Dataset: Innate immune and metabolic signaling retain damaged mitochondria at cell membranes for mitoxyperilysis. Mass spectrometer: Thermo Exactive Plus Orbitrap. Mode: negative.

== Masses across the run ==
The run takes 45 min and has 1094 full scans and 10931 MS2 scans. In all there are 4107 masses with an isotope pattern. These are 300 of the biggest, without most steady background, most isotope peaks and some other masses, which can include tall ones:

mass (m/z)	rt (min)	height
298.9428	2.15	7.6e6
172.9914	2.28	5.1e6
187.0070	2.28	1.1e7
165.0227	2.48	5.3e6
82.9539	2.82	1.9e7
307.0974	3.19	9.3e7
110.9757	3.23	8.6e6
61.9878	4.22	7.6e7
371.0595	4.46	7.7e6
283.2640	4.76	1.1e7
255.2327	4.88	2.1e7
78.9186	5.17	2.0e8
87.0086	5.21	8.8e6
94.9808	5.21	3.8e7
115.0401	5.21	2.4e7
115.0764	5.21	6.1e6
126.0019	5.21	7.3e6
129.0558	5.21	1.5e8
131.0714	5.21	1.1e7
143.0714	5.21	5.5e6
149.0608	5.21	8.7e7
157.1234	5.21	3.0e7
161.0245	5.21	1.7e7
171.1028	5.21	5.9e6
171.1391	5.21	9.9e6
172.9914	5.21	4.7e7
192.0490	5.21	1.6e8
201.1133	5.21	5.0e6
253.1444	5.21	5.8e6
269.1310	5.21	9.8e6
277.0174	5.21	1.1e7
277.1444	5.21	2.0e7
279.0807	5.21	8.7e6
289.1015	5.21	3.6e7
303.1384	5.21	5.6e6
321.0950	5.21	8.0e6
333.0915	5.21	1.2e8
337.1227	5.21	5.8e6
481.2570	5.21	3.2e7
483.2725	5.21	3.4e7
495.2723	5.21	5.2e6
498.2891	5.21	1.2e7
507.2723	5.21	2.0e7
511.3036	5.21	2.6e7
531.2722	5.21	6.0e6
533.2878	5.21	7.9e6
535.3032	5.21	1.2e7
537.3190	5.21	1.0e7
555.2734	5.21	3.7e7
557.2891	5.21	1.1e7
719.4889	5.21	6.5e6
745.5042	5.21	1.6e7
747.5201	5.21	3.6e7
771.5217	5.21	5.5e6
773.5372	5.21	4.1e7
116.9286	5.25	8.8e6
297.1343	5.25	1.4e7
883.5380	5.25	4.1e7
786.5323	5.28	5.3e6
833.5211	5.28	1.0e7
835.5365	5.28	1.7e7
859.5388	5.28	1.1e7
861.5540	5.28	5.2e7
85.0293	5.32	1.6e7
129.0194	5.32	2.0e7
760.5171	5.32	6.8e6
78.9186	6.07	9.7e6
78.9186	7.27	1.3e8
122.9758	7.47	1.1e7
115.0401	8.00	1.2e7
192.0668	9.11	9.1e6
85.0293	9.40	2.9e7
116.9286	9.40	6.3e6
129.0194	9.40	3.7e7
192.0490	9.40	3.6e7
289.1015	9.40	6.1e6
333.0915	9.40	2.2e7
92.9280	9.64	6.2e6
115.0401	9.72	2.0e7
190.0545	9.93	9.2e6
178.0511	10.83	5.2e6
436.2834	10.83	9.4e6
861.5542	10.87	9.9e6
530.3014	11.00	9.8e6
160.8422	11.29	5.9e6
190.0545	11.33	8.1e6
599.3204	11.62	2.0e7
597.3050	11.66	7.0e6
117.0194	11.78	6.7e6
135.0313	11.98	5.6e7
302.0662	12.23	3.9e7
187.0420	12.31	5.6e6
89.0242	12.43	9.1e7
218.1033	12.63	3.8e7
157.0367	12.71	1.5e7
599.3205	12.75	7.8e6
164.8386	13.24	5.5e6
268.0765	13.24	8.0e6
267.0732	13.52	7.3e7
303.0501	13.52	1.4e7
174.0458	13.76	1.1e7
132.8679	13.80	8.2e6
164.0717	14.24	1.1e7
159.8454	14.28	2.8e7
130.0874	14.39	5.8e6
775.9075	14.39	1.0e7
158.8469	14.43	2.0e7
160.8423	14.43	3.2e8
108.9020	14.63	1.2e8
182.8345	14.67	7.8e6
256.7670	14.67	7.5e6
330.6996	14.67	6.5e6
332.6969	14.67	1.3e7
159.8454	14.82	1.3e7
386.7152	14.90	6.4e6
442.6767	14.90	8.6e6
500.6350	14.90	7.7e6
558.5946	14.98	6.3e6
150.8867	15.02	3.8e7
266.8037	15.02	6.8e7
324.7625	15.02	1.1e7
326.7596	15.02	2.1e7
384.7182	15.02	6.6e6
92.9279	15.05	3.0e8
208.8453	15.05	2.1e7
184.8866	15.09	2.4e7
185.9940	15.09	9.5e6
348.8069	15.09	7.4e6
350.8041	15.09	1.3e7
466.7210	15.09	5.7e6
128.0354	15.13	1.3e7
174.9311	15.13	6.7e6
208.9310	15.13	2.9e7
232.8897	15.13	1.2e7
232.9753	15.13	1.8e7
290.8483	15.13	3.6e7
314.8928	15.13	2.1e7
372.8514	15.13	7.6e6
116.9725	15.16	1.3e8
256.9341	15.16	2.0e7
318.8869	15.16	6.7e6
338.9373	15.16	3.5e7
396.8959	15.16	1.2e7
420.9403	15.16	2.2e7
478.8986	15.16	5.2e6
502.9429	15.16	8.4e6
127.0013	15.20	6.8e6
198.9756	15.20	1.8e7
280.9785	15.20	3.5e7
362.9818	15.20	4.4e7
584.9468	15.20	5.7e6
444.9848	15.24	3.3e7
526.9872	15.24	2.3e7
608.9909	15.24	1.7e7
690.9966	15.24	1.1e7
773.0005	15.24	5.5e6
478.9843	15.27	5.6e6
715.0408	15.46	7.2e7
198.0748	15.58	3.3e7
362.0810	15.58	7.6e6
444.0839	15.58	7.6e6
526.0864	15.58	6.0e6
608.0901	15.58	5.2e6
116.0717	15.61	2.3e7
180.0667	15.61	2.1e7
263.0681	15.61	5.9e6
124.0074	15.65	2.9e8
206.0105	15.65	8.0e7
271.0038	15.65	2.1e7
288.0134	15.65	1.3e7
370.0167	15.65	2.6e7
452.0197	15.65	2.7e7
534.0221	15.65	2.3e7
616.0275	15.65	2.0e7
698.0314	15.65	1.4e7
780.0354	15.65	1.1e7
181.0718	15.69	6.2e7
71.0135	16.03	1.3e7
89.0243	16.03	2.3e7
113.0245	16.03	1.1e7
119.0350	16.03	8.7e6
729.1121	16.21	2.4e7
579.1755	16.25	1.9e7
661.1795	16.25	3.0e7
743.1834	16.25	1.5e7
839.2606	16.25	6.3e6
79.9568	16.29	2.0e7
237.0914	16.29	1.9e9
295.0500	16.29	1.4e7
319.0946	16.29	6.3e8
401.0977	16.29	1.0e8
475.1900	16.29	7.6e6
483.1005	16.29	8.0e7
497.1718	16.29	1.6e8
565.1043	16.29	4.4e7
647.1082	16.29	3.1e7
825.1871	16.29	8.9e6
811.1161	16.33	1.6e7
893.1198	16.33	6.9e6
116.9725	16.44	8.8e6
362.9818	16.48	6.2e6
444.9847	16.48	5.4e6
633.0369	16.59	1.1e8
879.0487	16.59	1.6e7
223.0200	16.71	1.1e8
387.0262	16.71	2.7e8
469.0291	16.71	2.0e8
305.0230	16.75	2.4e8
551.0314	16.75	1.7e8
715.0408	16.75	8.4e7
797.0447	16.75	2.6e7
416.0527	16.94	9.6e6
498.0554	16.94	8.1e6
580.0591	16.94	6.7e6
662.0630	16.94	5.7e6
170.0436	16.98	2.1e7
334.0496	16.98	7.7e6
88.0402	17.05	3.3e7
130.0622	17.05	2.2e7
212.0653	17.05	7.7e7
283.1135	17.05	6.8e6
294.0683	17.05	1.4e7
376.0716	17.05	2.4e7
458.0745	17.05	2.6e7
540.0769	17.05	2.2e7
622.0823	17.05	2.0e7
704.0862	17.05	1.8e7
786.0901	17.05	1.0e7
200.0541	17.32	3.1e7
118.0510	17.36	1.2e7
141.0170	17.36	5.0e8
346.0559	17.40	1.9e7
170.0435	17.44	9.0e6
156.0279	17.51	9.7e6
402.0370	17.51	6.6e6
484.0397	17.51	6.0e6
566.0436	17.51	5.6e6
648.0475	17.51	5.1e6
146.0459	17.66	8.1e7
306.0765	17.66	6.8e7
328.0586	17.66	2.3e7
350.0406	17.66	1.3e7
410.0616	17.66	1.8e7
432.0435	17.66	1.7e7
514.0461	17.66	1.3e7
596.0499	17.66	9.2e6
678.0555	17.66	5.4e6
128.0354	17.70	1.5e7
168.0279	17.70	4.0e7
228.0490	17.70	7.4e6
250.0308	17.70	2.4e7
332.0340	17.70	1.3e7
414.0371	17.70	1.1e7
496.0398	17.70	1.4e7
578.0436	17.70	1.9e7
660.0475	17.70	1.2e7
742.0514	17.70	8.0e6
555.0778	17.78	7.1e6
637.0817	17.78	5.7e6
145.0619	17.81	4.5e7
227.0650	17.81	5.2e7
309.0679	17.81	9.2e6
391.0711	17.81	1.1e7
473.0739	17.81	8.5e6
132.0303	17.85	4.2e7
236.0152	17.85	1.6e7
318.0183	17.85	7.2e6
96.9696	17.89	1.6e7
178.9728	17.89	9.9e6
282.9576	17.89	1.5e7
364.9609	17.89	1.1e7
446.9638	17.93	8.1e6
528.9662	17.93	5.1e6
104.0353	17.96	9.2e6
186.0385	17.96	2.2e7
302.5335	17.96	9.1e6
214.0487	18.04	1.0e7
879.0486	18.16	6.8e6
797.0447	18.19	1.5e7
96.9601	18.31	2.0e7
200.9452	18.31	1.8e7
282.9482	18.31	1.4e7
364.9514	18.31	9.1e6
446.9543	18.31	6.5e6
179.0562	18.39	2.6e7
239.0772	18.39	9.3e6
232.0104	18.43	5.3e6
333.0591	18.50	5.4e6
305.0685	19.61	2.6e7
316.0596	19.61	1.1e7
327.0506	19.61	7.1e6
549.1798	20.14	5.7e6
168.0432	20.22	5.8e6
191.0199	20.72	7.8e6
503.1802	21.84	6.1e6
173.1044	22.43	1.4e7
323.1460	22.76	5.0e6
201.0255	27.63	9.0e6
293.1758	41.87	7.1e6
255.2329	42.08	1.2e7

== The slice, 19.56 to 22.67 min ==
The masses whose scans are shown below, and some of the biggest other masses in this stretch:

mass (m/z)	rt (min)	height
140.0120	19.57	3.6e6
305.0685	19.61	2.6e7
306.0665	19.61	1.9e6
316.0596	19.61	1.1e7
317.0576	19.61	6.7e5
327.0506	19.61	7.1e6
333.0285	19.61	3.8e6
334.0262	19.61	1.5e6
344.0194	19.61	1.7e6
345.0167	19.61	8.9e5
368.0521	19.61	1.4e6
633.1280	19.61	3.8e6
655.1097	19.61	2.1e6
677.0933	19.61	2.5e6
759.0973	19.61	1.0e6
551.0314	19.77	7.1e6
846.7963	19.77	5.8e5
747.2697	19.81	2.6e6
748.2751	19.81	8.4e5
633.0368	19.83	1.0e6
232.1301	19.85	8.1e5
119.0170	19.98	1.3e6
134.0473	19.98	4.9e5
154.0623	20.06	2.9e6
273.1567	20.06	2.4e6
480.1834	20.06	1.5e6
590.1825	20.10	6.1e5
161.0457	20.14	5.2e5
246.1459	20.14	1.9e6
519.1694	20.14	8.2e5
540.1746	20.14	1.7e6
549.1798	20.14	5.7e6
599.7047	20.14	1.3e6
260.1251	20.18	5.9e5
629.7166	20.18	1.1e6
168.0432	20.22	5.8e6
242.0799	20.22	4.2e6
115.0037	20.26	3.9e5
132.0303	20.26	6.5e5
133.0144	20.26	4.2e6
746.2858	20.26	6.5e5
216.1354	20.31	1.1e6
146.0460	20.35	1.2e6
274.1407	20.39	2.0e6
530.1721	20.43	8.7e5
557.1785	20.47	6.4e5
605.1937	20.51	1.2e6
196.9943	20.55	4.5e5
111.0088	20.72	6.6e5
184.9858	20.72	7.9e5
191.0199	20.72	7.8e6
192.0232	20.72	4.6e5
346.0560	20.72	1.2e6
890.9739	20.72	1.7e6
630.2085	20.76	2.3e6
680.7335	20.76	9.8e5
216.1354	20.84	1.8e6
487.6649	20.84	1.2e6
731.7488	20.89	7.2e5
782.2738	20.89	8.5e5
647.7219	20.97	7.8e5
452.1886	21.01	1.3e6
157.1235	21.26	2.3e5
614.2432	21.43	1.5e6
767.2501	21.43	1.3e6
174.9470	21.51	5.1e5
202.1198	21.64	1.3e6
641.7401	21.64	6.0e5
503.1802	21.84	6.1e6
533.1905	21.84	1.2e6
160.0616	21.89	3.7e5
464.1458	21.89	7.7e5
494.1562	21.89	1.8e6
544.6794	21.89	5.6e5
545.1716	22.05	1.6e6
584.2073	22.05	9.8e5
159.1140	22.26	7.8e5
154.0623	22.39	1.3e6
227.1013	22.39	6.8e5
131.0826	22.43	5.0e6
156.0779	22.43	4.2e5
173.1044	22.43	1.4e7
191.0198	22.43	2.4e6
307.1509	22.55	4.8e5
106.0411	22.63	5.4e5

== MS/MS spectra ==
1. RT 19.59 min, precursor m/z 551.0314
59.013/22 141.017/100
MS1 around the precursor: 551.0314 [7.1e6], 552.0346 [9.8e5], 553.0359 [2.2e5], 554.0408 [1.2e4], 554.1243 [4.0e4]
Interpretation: Likely salt cluster ion: C14H21O14Na6-.

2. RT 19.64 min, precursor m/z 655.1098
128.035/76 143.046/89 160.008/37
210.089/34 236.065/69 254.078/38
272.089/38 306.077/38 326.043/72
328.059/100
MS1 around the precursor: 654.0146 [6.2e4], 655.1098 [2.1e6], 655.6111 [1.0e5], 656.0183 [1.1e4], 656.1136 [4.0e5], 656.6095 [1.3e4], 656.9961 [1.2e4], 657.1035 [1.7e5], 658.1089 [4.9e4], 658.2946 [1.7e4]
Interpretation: Small ions: 143.046 C5H7N2O3-, 128.035 C5H6NO3-. No formula scored well. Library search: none.

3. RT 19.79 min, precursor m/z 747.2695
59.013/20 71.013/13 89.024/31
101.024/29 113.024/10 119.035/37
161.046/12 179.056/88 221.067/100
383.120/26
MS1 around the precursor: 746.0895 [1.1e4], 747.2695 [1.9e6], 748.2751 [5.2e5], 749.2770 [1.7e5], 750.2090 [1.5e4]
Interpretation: Ion formula probably C28H47N2O21-.
Peaks:
59.013 = C2H3O2-
71.013 = C3H3O2-
89.024 = C3H5O3-
101.024 = C4H5O3-
113.024 = C5H5O3-
119.035 = C4H7O4-
161.046 = C6H9O5-
179.056 = C6H11O6-
221.067 = C8H13O7-
Ranked candidates for C28H48N2O21 [M-H]-:
0.13 Glycan Man2a, CC(=O)NC1C(O)OC(CO)C(OC2OC(CO)C(OC3OC(COC4OC(CO)C(O)C(O)C4O)C(O)C(O)C3O)C(O)C2NC(C)=O)C1O
0.06 CC(=O)NC1C(O)OC(COC2OC(CO)C(OC3OC(COC4OC(CO)C(O)C(O)C4O)C(O)C(O)C3O)C(O)C2NC(C)=O)C(O)C1O (in silico)
0.05 CC(=O)NC1C(O)OC(CO)C(OC2OC(CO)C(OC3OC(CO)C(OC4OC(CO)C(O)C(O)C4O)C(O)C3O)C(O)C2NC(C)=O)C1O
0.76 not listed

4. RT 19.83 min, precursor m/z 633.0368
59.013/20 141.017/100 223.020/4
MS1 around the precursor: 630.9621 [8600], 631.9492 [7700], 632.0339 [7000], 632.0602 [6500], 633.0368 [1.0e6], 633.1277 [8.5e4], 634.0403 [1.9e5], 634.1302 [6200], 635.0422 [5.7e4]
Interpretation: Likely salt cluster ion: C16H24O16Na7-.

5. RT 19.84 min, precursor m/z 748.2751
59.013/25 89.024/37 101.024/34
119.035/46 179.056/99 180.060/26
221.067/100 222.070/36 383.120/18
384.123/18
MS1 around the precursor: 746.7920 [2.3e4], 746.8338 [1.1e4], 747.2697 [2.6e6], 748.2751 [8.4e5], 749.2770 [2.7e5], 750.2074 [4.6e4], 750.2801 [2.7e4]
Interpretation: Small ions: 119.035 C4H7O4-, 101.024 C4H5O3-, 89.024 C3H5O3-. No formula scored well. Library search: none.

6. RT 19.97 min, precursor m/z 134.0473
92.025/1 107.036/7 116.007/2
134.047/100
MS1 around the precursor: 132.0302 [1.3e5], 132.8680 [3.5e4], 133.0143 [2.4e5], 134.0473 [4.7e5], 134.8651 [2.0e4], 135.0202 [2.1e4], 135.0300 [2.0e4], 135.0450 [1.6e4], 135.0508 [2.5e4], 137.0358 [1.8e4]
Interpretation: Tentatively Adenine, Nc1nc[nH]c2ncnc1-2 or a related isomer (C5H5N5, [M-H]-).
Peaks:
92.025 = C4H2N3- (CH2N2 lost)
107.036 = C4H3N4- (HCN lost)
134.047 = precursor
Ranked candidates for C5H5N5 [M-H]-:
0.48 Adenine, Nc1nc[nH]c2ncnc1-2
0.14 1H-Pyrazolo[3,4-d]pyrimidin-4-amine, Nc1ncnc2[nH]ncc12
0.03 1,6-dihydroimidazo[4,5-e][1,2,4]triazepine, C1=NNC=Nc2nc[nH]c21
0.35 not listed

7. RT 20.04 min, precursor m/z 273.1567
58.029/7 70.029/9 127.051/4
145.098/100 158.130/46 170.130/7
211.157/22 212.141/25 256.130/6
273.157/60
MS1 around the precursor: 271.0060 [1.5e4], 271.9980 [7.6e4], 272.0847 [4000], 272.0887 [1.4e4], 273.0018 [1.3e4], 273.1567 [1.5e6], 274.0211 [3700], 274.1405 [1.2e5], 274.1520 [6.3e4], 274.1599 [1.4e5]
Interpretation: Tentatively Gln-Lys, NCCCCC(NC(=O)C(N)CCC(N)=O)C(=O)O or a related isomer (C11H22N4O4, [M-H]-).
Peaks:
58.029 = C2H4NO-
70.029 = C3H4NO-
127.051 = C5H7N2O2- (C6H14N2O2 lost)
145.098 = C6H13N2O2- (C5H8N2O2 lost)
158.130 = C7H16N3O- (C4H5NO3 lost)
170.130 = C8H16N3O- (C3H5NO3 lost)
211.157 = C10H19N4O- (CH2O3 lost)
212.141 = C10H18N3O2- (CH3NO2 lost)
256.130 = C11H18N3O4- (NH3 lost)
273.157 = precursor

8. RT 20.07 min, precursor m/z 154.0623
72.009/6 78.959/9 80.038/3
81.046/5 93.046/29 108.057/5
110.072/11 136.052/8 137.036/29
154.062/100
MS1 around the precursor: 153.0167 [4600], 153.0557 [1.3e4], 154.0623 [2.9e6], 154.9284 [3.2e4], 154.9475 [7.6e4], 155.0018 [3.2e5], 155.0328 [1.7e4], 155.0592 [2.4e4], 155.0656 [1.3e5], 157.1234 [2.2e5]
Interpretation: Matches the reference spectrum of histidine. Formula C6H9N3O2, ion [M-H]-, structure NC(Cc1cnc[nH]1)C(=O)O.
Peaks:
72.009 = C2H2NO2- (C4H6N2 lost)
81.046 = C4H5N2- (C2H3NO2 lost)
93.046 = C5H5N2- (CH3NO2 lost)
108.057 = C5H6N3- (CH2O2 lost)
110.072 = C5H8N3- (CO2 lost)
136.052 = C6H6N3O- (H2O lost)
137.036 = C6H5N2O2- (NH3 lost)
154.062 = precursor

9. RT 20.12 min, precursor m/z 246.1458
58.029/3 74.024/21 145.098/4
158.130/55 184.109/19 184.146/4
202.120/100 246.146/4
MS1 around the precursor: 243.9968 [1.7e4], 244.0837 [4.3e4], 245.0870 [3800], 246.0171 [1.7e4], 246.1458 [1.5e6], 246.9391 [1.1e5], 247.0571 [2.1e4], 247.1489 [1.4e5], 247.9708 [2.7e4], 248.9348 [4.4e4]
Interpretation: Likely Lysyl threonine, CC(O)C(NC(=O)C(N)CCCCN)C(=O)O or a close isomer (C10H21N3O4, [M-H]-).
Peaks:
74.024 = C2H4NO2- (C8H16N2O2 lost)
145.098 = C6H13N2O2- (C4H7NO2 lost)
158.130 = C7H16N3O- (C3H4O3 lost)
184.109 = C8H14N3O2- (C2H6O2 lost)
202.120 = C8H16N3O3- (C2H4O lost)
246.146 = precursor

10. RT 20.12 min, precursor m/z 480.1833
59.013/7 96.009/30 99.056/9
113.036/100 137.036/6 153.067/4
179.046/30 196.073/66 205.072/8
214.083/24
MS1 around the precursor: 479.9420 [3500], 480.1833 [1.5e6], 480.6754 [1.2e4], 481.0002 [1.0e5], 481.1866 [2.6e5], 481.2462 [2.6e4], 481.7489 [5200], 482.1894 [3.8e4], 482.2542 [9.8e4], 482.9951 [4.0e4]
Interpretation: Tentatively CC(=O)NC1C(NC(=O)CC(N)C(=O)O)OC(COC2OC(C)C(O)C(O)C2O)C(O)C1O or a related isomer (C18H31N3O12, [M-H]-).
Peaks:
59.013 = C2H3O2-
96.009 = C4H2NO2-
99.056 = C4H7N2O-
113.036 = C4H5N2O2-
137.036 = C6H5N2O2-
179.046 = C8H7N2O3-
196.073 = C8H10N3O3-
205.072 = C8H13O6-
214.083 = C8H12N3O4-

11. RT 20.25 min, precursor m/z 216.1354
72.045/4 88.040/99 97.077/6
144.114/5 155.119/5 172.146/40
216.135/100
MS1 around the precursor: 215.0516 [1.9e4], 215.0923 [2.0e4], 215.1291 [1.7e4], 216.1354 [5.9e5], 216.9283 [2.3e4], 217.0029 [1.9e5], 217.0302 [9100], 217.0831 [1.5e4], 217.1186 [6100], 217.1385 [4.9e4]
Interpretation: Ion formula C9H18N3O3-; adduct and structure open.
Peaks:
72.045 = C3H6NO- (C6H12N2O2 lost)
88.040 = C3H6NO2- (C6H12N2O lost)
97.077 = C5H9N2- (C4H9NO3 lost)
144.114 = C6H14N3O- (C3H4O2 lost)
155.119 = C8H15N2O- (CH3NO2 lost)
172.146 = C8H18N3O- (CO2 lost)
216.135 = precursor

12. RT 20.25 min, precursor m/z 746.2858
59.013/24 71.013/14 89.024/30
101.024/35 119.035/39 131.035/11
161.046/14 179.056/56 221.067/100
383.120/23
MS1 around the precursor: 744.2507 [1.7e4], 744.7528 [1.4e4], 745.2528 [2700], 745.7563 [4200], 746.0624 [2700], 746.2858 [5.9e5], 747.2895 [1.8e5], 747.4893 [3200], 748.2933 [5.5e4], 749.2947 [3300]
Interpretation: Formula candidates: C26H53NO21P-, score 0.62; C33H48NO18-, score 0.11. Under C26H53NO21P-: fragment formulas: 383.120 C14H23O12-, 221.067 C8H13O7-, 179.056 C6H11O6-, 161.046 C6H9O5-, 131.035 C5H7O4-, 119.035 C4H7O4-, 101.024 C4H5O3-, 89.024 C3H5O3-, 71.013 C3H3O2-, 59.013 C2H3O2-. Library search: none.

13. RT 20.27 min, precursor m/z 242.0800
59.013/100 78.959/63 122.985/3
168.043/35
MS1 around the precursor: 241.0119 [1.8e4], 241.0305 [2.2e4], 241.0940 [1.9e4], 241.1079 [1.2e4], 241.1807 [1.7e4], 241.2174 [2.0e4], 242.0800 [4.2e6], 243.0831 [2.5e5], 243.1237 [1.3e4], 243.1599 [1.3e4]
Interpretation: Ion formula C7H17NO6P-; adduct and structure open.
Peaks:
59.013 = C2H3O2- (C5H14NO4P lost)
78.959 = O3P- (C7H17NO3 lost)
168.043 = C4H11NO4P- (C3H6O2 lost)

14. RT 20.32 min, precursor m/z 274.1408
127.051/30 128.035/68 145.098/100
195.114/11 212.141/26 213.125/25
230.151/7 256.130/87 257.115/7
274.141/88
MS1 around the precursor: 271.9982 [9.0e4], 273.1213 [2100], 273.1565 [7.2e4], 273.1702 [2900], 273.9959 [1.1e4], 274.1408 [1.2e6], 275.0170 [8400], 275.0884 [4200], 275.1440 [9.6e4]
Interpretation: Ion formula C11H20N3O5-; adduct and structure open. Likely class: Carboxylic acids and derivatives.
Peaks:
127.051 = C5H7N2O2- (C6H13NO3 lost)
128.035 = C5H6NO3- (C6H14N2O2 lost)
145.098 = C6H13N2O2- (C5H7NO3 lost)
195.114 = C10H15N2O2- (CH5NO3 lost)
212.141 = C10H18N3O2- (CH2O3 lost)
213.125 = C10H17N2O3- (CH3NO2 lost)
230.151 = C10H20N3O3- (CO2 lost)
256.130 = C11H18N3O4- (H2O lost)
257.115 = C11H17N2O5- (NH3 lost)
274.141 = precursor

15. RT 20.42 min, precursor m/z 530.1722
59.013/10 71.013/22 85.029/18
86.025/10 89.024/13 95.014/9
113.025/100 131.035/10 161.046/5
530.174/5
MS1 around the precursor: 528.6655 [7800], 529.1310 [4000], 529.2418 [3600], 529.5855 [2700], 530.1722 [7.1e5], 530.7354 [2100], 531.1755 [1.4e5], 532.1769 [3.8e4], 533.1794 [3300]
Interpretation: Formula candidates: C19H32NO16-, score 0.84; C32H24N3O5-, score 0.11. Under C19H32NO16-: fragments: 161.046 C6H9O5-, 131.035 C5H7O4-, 113.025 C5H5O3-, 95.014 C5H3O2-, 89.024 C3H5O3-, 86.025 C3H4NO2-, 85.029 C4H5O2-, 71.013 C3H3O2-, 59.013 C2H3O2-. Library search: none.

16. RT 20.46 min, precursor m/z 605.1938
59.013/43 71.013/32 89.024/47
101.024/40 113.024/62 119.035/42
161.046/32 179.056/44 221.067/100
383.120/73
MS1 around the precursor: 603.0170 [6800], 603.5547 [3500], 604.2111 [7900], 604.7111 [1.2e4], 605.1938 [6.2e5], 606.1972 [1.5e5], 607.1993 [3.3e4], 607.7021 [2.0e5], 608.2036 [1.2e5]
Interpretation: Ion formula C22H37O19-; adduct and structure open. Likely class: Organooxygen compounds.
Peaks:
59.013 = C2H3O2-
71.013 = C3H3O2-
89.024 = C3H5O3-
101.024 = C4H5O3-
113.024 = C5H5O3-
119.035 = C4H7O4-
161.046 = C6H9O5-
179.056 = C6H11O6-
221.067 = C8H13O7-
383.120 = C14H23O12-

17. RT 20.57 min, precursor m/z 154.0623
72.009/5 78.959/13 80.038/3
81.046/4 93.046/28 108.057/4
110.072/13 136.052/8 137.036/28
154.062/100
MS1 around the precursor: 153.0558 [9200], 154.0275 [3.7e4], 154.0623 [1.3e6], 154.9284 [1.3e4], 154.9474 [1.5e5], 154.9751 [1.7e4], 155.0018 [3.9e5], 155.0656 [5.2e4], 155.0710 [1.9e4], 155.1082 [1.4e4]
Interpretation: Neutral formula C6H9N3O2 ([M-H]-); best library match histidine, SMILES NC(Cc1cnc[nH]1)C(=O)O.
Peaks:
72.009 = C2H2NO2- (C4H6N2 lost)
80.038 = C4H4N2-•
81.046 = C4H5N2- (C2H3NO2 lost)
93.046 = C5H5N2- (CH3NO2 lost)
108.057 = C5H6N3- (CH2O2 lost)
110.072 = C5H8N3- (CO2 lost)
136.052 = C6H6N3O- (H2O lost)
137.036 = C6H5N2O2- (NH3 lost)
154.062 = precursor

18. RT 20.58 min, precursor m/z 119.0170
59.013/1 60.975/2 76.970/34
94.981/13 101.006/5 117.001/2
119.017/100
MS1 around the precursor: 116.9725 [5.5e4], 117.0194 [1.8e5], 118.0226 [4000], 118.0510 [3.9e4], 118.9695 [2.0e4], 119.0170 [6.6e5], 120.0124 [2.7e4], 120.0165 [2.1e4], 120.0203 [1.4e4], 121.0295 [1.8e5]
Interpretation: Likely inorganic or metal-containing ion.

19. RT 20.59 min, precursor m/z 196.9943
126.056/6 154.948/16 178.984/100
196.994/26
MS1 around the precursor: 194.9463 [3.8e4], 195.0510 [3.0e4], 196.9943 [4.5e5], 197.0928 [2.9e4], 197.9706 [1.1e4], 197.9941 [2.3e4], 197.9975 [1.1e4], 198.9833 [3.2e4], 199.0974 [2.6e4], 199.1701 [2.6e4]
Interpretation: Neutral losses: H2O to 178.984, C3H6 to 154.948. Formula candidates: C7H8Cl2FO-, score 0.62; C5H9O4S2-, score 0.37. Top candidate: [M-H]- of C7H9Cl2FO. Under C7H8Cl2FO-: fragments: 178.984 C7H6Cl2F-, 154.948 C4H2Cl2FO-. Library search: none.

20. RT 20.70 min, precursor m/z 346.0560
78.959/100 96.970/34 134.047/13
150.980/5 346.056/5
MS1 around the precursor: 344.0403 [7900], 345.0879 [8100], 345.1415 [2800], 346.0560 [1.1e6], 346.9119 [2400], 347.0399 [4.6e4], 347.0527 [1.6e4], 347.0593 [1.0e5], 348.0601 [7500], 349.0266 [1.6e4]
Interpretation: [M-H]-, C10H14N5O7P, c12ncnc(N)c1ncn2C1OC(COP(=O)(O)O)C(O)C1O, adenosine 5'-monophosphate [level 2] Could also be 2'-Deoxyguanosine 5'-monophosphate (Nc1nc(=O)c2ncn(C3CC(O)C(COP(=O)(O)O)O3)c2[nH]1).
Peaks:
78.959 = O3P-
96.970 = H2O4P-
134.047 = C5H4N5-
150.980 = C3H4O5P- (C7H9N5O2 lost)
346.056 = precursor

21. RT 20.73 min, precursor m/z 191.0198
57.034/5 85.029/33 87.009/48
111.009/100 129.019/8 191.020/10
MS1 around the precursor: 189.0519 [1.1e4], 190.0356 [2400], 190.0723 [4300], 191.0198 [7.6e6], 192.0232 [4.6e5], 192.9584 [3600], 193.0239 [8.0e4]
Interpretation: Citric acid, C6H8O7, [M-H]-, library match (level 2). SMILES O=C(O)CC(O)(CC(=O)O)C(=O)O.
Peaks:
57.034 = C3H5O- (C3H2O6 lost)
85.029 = C4H5O2- (C2H2O5 lost)
87.009 = C3H3O3- (C3H4O4 lost)
111.009 = C5H3O3- (CH4O4 lost)
129.019 = C5H5O4- (CH2O3 lost)
191.020 = precursor

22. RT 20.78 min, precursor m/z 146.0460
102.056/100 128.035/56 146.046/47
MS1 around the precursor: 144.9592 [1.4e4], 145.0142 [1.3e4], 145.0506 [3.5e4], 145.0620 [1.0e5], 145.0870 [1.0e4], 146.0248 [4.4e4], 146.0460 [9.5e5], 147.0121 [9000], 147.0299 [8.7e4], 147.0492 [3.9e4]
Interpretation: Tentatively glutamic acid, NC(CCC(=O)O)C(=O)O (C5H9NO4, [M-H]-). Likely class: Carboxylic acids and derivatives.
Peaks:
102.056 = C4H8NO2- (CO2 lost)
128.035 = C5H6NO3- (H2O lost)
146.046 = precursor
Ranked candidates for C5H9NO4 [M-H]-:
0.56 glutamic acid, NC(CCC(=O)O)C(=O)O
0.44 not listed

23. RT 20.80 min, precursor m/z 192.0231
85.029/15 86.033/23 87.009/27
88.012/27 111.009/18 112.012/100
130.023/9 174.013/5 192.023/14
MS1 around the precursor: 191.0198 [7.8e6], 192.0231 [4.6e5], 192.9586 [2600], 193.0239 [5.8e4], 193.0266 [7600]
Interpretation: Ion formula C6H7O7-; adduct and structure open. The selected precursor is its M+1 isotope peak.

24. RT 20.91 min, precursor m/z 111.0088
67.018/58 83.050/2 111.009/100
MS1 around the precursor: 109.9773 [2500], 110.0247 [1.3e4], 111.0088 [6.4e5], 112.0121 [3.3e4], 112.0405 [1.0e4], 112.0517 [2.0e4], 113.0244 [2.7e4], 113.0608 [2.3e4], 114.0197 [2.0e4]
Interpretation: Appears at about the same time as scan 21, whose fragments include this mass, so it may be a piece formed before the scan. From this scan alone: C5H3O3-; most likely C5H4O3 as [M-H]-. No structure assigned.
Peaks:
67.018 = C4H3O- (CO2 lost)
111.009 = precursor
Ranked candidates for C5H4O3 [M-H]-:
0.34 3-Furoic acid, O=C(O)c1ccoc1
0.09 2-Furoic acid, O=C(O)c1ccco1
0.04 5-oxo-2H-furan-3-carbaldehyde, O=CC1=CC(=O)OC1
0.53 not listed

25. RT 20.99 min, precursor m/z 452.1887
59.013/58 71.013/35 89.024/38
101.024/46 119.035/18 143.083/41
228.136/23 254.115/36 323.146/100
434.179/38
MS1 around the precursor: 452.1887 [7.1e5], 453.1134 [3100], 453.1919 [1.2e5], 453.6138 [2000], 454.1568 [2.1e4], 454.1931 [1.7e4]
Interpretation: C17H30N3O11-; most likely C17H31N3O11 as [M-H]-. No structure assigned.
Peaks:
59.013 = C2H3O2-
71.013 = C3H3O2-
89.024 = C3H5O3-
101.024 = C4H5O3-
119.035 = C4H7O4-
143.083 = C6H11N2O2-
228.136 = C10H18N3O3-
254.115 = C11H16N3O4- (C6H14O7 lost)
323.146 = C12H23N2O8- (C5H7NO3 lost)
434.179 = C17H28N3O10- (H2O lost)

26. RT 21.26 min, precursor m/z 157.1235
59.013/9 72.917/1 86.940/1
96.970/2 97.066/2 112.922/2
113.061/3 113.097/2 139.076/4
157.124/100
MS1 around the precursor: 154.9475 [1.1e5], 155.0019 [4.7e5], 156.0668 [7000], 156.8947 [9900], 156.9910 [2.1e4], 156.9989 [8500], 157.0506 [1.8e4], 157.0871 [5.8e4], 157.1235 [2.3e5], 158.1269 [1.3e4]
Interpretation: C9H17O2-; most likely C9H18O2 as [M-H]-. No structure assigned.
Peaks:
59.013 = C2H3O2- (C7H14 lost)
97.066 = C6H9O- (C3H8O lost)
113.061 = C6H9O2- (C3H8 lost)
113.097 = C7H13O- (C2H4O lost)
157.124 = precursor

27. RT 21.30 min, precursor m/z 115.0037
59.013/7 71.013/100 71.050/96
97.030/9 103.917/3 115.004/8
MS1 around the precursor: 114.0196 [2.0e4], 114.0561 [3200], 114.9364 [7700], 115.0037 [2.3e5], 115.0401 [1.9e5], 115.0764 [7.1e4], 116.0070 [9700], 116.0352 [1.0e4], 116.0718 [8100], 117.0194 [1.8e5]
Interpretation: C4H3O4-; most likely C4H4O4 as [M-H]-. No structure assigned.
Peaks:
59.013 = C2H3O2- (C2O2 lost)
71.013 = C3H3O2- (CO2 lost)
115.004 = precursor
Ranked candidates for C4H4O4 [M-H]-:
0.19 Fumaric acid, O=C(O)C=CC(=O)O
0.05 3-hydroxy-4-oxobut-2-enoic acid, O=CC(O)=CC(=O)O
0.05 O=CC=C(O)C(=O)O (in silico)
0.71 not listed

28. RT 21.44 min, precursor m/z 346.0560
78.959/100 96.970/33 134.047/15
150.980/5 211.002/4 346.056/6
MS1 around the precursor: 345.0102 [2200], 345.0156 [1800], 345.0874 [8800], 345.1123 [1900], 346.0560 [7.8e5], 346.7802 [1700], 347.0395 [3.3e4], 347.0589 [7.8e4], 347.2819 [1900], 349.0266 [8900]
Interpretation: Level 2: adenosine 5'-monophosphate | C10H14N5O7P | [M-H]- | Nc1ncnc2c1ncn2C1OC(COP(=O)(O)O)C(O)C1O The spectrum does not separate it from 2'-Deoxyguanosine 5'-monophosphate (Nc1nc(=O)c2ncn(C3CC(O)C(COP(=O)(O)O)O3)c2[nH]1).
Peaks:
78.959 = O3P-
96.970 = H2O4P-
134.047 = C5H4N5-
150.980 = C3H4O5P- (C7H9N5O2 lost)
211.002 = C5H8O7P- (C5H5N5 lost)
346.056 = precursor

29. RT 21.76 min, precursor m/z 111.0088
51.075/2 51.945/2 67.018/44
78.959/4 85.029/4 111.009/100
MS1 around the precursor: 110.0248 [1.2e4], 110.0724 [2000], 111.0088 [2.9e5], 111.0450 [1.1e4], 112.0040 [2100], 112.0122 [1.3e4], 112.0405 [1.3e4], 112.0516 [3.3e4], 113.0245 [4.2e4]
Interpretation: This mass peaks at the same time as that of scan 21, whose fragments include this mass, so it may be a piece formed before the scan. Without that clue: C5H3O3-; most likely C5H4O3 as [M-H]-. No structure assigned.
Peaks:
67.018 = C4H3O- (CO2 lost)
111.009 = precursor
Ranked candidates for C5H4O3 [M-H]-:
0.09 Citraconic anhydride, CC1=CC(=O)OC1=O
0.05 C=C1C=C(O)C(=O)O1 (in silico)
0.86 not listed

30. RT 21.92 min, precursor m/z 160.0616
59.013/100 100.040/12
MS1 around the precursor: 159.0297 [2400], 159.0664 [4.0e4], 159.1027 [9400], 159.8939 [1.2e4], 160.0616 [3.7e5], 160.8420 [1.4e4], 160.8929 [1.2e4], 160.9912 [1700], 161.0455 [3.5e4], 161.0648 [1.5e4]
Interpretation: Ion formula C6H10NO4-; adduct and structure open.
Peaks:
59.013 = C2H3O2- (C4H7NO2 lost)
100.040 = C4H6NO2- (C2H4O2 lost)

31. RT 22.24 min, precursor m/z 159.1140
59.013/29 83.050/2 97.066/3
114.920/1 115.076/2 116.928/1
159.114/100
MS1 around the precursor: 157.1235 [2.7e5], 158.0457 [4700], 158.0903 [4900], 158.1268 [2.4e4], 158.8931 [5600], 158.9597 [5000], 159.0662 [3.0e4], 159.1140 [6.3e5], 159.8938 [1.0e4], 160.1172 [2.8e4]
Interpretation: C7H15N2O2-; most likely C7H16N2O2 as [M-H]-. No structure assigned.
Peaks:
59.013 = C2H3O2- (C5H12N2 lost)
83.050 = C5H7O- (C2H8N2O lost)
97.066 = C6H9O- (CH6N2O lost)
115.076 = C6H11O2- (CH4N2 lost)
159.114 = precursor

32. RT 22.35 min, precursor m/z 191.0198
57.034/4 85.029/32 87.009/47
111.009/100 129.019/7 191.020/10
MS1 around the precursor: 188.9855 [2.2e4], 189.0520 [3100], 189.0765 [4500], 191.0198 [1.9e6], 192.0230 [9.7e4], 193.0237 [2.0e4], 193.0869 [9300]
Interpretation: [M-H]- of Citric acid (C6H8O7); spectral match. O=C(O)CC(O)(CC(=O)O)C(=O)O.
Peaks:
57.034 = C3H5O- (C3H2O6 lost)
85.029 = C4H5O2- (C2H2O5 lost)
87.009 = C3H3O3- (C3H4O4 lost)
111.009 = C5H3O3- (CH4O4 lost)
129.019 = C5H5O4- (CH2O3 lost)
191.020 = precursor

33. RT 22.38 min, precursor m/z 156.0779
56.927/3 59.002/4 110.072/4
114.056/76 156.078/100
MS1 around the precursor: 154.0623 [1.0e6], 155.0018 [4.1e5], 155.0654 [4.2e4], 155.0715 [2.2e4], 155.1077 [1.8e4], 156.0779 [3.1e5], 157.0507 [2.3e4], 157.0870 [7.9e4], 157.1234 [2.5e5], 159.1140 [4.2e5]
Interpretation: Ion formula C6H10N3O2-; adduct and structure open.
Peaks:
110.072 = C5H8N3- (CH2O2 lost)
114.056 = C5H8NO2- (CH2N2 lost)
156.078 = precursor

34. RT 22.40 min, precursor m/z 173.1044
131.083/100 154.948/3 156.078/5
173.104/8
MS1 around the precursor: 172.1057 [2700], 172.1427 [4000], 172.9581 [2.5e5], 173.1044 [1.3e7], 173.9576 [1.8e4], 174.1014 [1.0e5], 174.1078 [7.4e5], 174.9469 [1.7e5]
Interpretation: [M-H]- of C6H14N4O2: Arginine, NC(N)=NCCCC(N)C(=O)O. Likely class: Carboxylic acids and derivatives.
Peaks:
131.083 = C5H11N2O2- (CH2N2 lost)
156.078 = C6H10N3O2- (NH3 lost)
173.104 = precursor
Ranked candidates for C6H14N4O2 [M-H]-:
0.92 Arginine, NC(N)=NCCCC(N)C(=O)O
0.08 not listed

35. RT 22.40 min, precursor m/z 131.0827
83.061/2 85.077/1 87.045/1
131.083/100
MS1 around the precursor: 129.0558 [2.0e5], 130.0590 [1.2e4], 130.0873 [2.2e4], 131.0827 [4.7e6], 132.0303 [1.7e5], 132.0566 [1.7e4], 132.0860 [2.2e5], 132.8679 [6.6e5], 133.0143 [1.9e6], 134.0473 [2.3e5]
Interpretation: Elutes with scan 34, which has this ion among its fragments, so it may be a piece formed before the scan. Going by this scan only: Ion formula C5H11N2O2-; adduct and structure open.
Peaks:
83.061 = C4H7N2- (CH4O2 lost)
85.077 = C4H9N2- (CH2O2 lost)
87.045 = C4H7O2- (CH4N2 lost)
131.083 = precursor

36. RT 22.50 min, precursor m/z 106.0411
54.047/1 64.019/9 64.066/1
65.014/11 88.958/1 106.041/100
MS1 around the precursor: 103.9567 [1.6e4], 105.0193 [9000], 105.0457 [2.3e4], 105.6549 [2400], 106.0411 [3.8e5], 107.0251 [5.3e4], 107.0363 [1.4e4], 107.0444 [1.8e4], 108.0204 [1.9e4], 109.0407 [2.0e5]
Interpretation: C5H4N3-; most likely C5H5N3 as [M-H]-. No structure assigned.
Peaks:
64.019 = C4H2N- (CH2N2 lost)
65.014 = C3HN2- (C2H3N lost)
106.041 = precursor
Ranked candidates for C5H5N3 [M-H]-:
0.12 5H-imidazo[1,2-b]pyrazole, c1cn2[nH]ccc2n1
0.88 not listed

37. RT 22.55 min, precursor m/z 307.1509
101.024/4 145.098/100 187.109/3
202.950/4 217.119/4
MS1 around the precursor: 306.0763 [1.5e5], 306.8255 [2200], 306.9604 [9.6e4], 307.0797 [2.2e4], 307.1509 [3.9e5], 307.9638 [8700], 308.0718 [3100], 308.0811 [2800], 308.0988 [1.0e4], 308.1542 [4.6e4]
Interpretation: Ion formula C12H23N2O7-; adduct and structure open.
Peaks:
145.098 = C6H13N2O2- (C6H10O5 lost)

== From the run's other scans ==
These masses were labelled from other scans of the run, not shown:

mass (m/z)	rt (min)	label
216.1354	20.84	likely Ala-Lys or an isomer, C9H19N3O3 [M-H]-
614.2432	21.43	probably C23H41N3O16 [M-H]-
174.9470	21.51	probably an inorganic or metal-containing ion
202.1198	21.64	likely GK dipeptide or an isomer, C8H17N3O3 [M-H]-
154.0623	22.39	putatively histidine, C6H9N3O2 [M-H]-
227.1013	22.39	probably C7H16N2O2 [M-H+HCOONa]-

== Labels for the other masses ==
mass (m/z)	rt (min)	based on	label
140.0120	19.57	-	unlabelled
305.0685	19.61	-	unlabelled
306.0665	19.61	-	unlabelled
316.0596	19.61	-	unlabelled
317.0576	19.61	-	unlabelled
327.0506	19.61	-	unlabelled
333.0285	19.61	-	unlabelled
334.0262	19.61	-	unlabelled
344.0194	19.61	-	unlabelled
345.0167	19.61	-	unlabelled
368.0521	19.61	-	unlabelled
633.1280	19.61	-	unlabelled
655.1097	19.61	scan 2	unlabelled
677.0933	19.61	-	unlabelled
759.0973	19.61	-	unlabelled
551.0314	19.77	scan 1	probably a salt cluster ion
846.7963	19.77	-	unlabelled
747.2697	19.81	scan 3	tentatively C28H47N2O21-
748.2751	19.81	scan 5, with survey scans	probably an isotope peak of 747.2697
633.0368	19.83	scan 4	probably a salt cluster ion
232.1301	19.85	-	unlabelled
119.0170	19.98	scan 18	probably an inorganic or metal-containing ion
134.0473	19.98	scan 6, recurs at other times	tentatively Adenine or an isomer, C5H5N5 [M-H]- (perhaps background, or a peak's tail)
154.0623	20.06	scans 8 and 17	putatively histidine, C6H9N3O2 [M-H]-
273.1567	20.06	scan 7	tentatively Gln-Lys or an isomer, C11H22N4O4 [M-H]-
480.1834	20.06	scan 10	tentatively CC(=O)NC1C(NC(=O)CC(N)C(=O)O)OC(COC2OC(C)C(O)C(O)C2O)C(O)C1O or an isomer, C18H31N3O12 [M-H]-
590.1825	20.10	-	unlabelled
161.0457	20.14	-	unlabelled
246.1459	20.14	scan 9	likely Lysyl threonine or an isomer, C10H21N3O4 [M-H]-
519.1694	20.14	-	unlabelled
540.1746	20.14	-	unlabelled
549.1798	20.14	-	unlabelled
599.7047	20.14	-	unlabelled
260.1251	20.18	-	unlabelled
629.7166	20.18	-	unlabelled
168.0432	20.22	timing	probably an in-source fragment of the molecule that gives 242.0799 (C7H17NO6P-)
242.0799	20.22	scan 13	C7H17NO6P-
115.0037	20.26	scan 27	probably C4H4O4 [M-H]-
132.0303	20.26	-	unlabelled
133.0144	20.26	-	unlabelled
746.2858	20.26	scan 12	unlabelled
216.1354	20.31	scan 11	C9H18N3O3-
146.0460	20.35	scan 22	tentatively glutamic acid, C5H9NO4 [M-H]-
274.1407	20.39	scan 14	C11H20N3O5-
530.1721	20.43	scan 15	unlabelled
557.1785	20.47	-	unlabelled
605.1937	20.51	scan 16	C22H37O19-
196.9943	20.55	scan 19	unlabelled
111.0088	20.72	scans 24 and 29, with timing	C5H3O3-, probably an in-source fragment of the molecule that gives 191.0199 (putatively Citric acid)
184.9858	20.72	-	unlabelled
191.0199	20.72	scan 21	putatively Citric acid, C6H8O7 [M-H]-
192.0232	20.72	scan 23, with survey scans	probably an isotope peak of 191.0199
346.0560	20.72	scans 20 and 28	putatively adenosine 5'-monophosphate or an isomer, C10H14N5O7P [M-H]-
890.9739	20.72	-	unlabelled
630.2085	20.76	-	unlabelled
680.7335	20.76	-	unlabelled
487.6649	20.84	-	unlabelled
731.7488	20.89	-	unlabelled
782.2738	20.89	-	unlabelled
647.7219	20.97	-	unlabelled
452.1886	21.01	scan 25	probably C17H31N3O11 [M-H]-
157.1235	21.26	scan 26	probably C9H18O2 [M-H]-
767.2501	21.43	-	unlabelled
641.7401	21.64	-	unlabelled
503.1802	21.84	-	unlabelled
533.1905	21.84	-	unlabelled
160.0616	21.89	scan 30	C6H10NO4-
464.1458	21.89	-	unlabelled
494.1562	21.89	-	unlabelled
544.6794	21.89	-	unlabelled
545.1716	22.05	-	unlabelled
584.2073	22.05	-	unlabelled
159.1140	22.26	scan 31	probably C7H16N2O2 [M-H]-
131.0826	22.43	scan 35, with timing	C5H11N2O2-, probably an in-source fragment of the molecule that gives 173.1044 (Arginine)
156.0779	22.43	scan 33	C6H10N3O2-
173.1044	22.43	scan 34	Arginine, C6H14N4O2 [M-H]-
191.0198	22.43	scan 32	putatively Citric acid, C6H8O7 [M-H]-
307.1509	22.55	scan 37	C12H23N2O7-
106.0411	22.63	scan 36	probably C5H5N3 [M-H]-

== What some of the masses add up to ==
- At 20.72 min, 2 masses probably come from one molecule, putatively Citric acid (C6H8O7): 191.0199 [M-H]- and 111.0088 fragment.
- At 22.43 min, 2 masses probably come from one molecule, Arginine (C6H14N4O2): 173.1044 [M-H]- and 131.0826 fragment.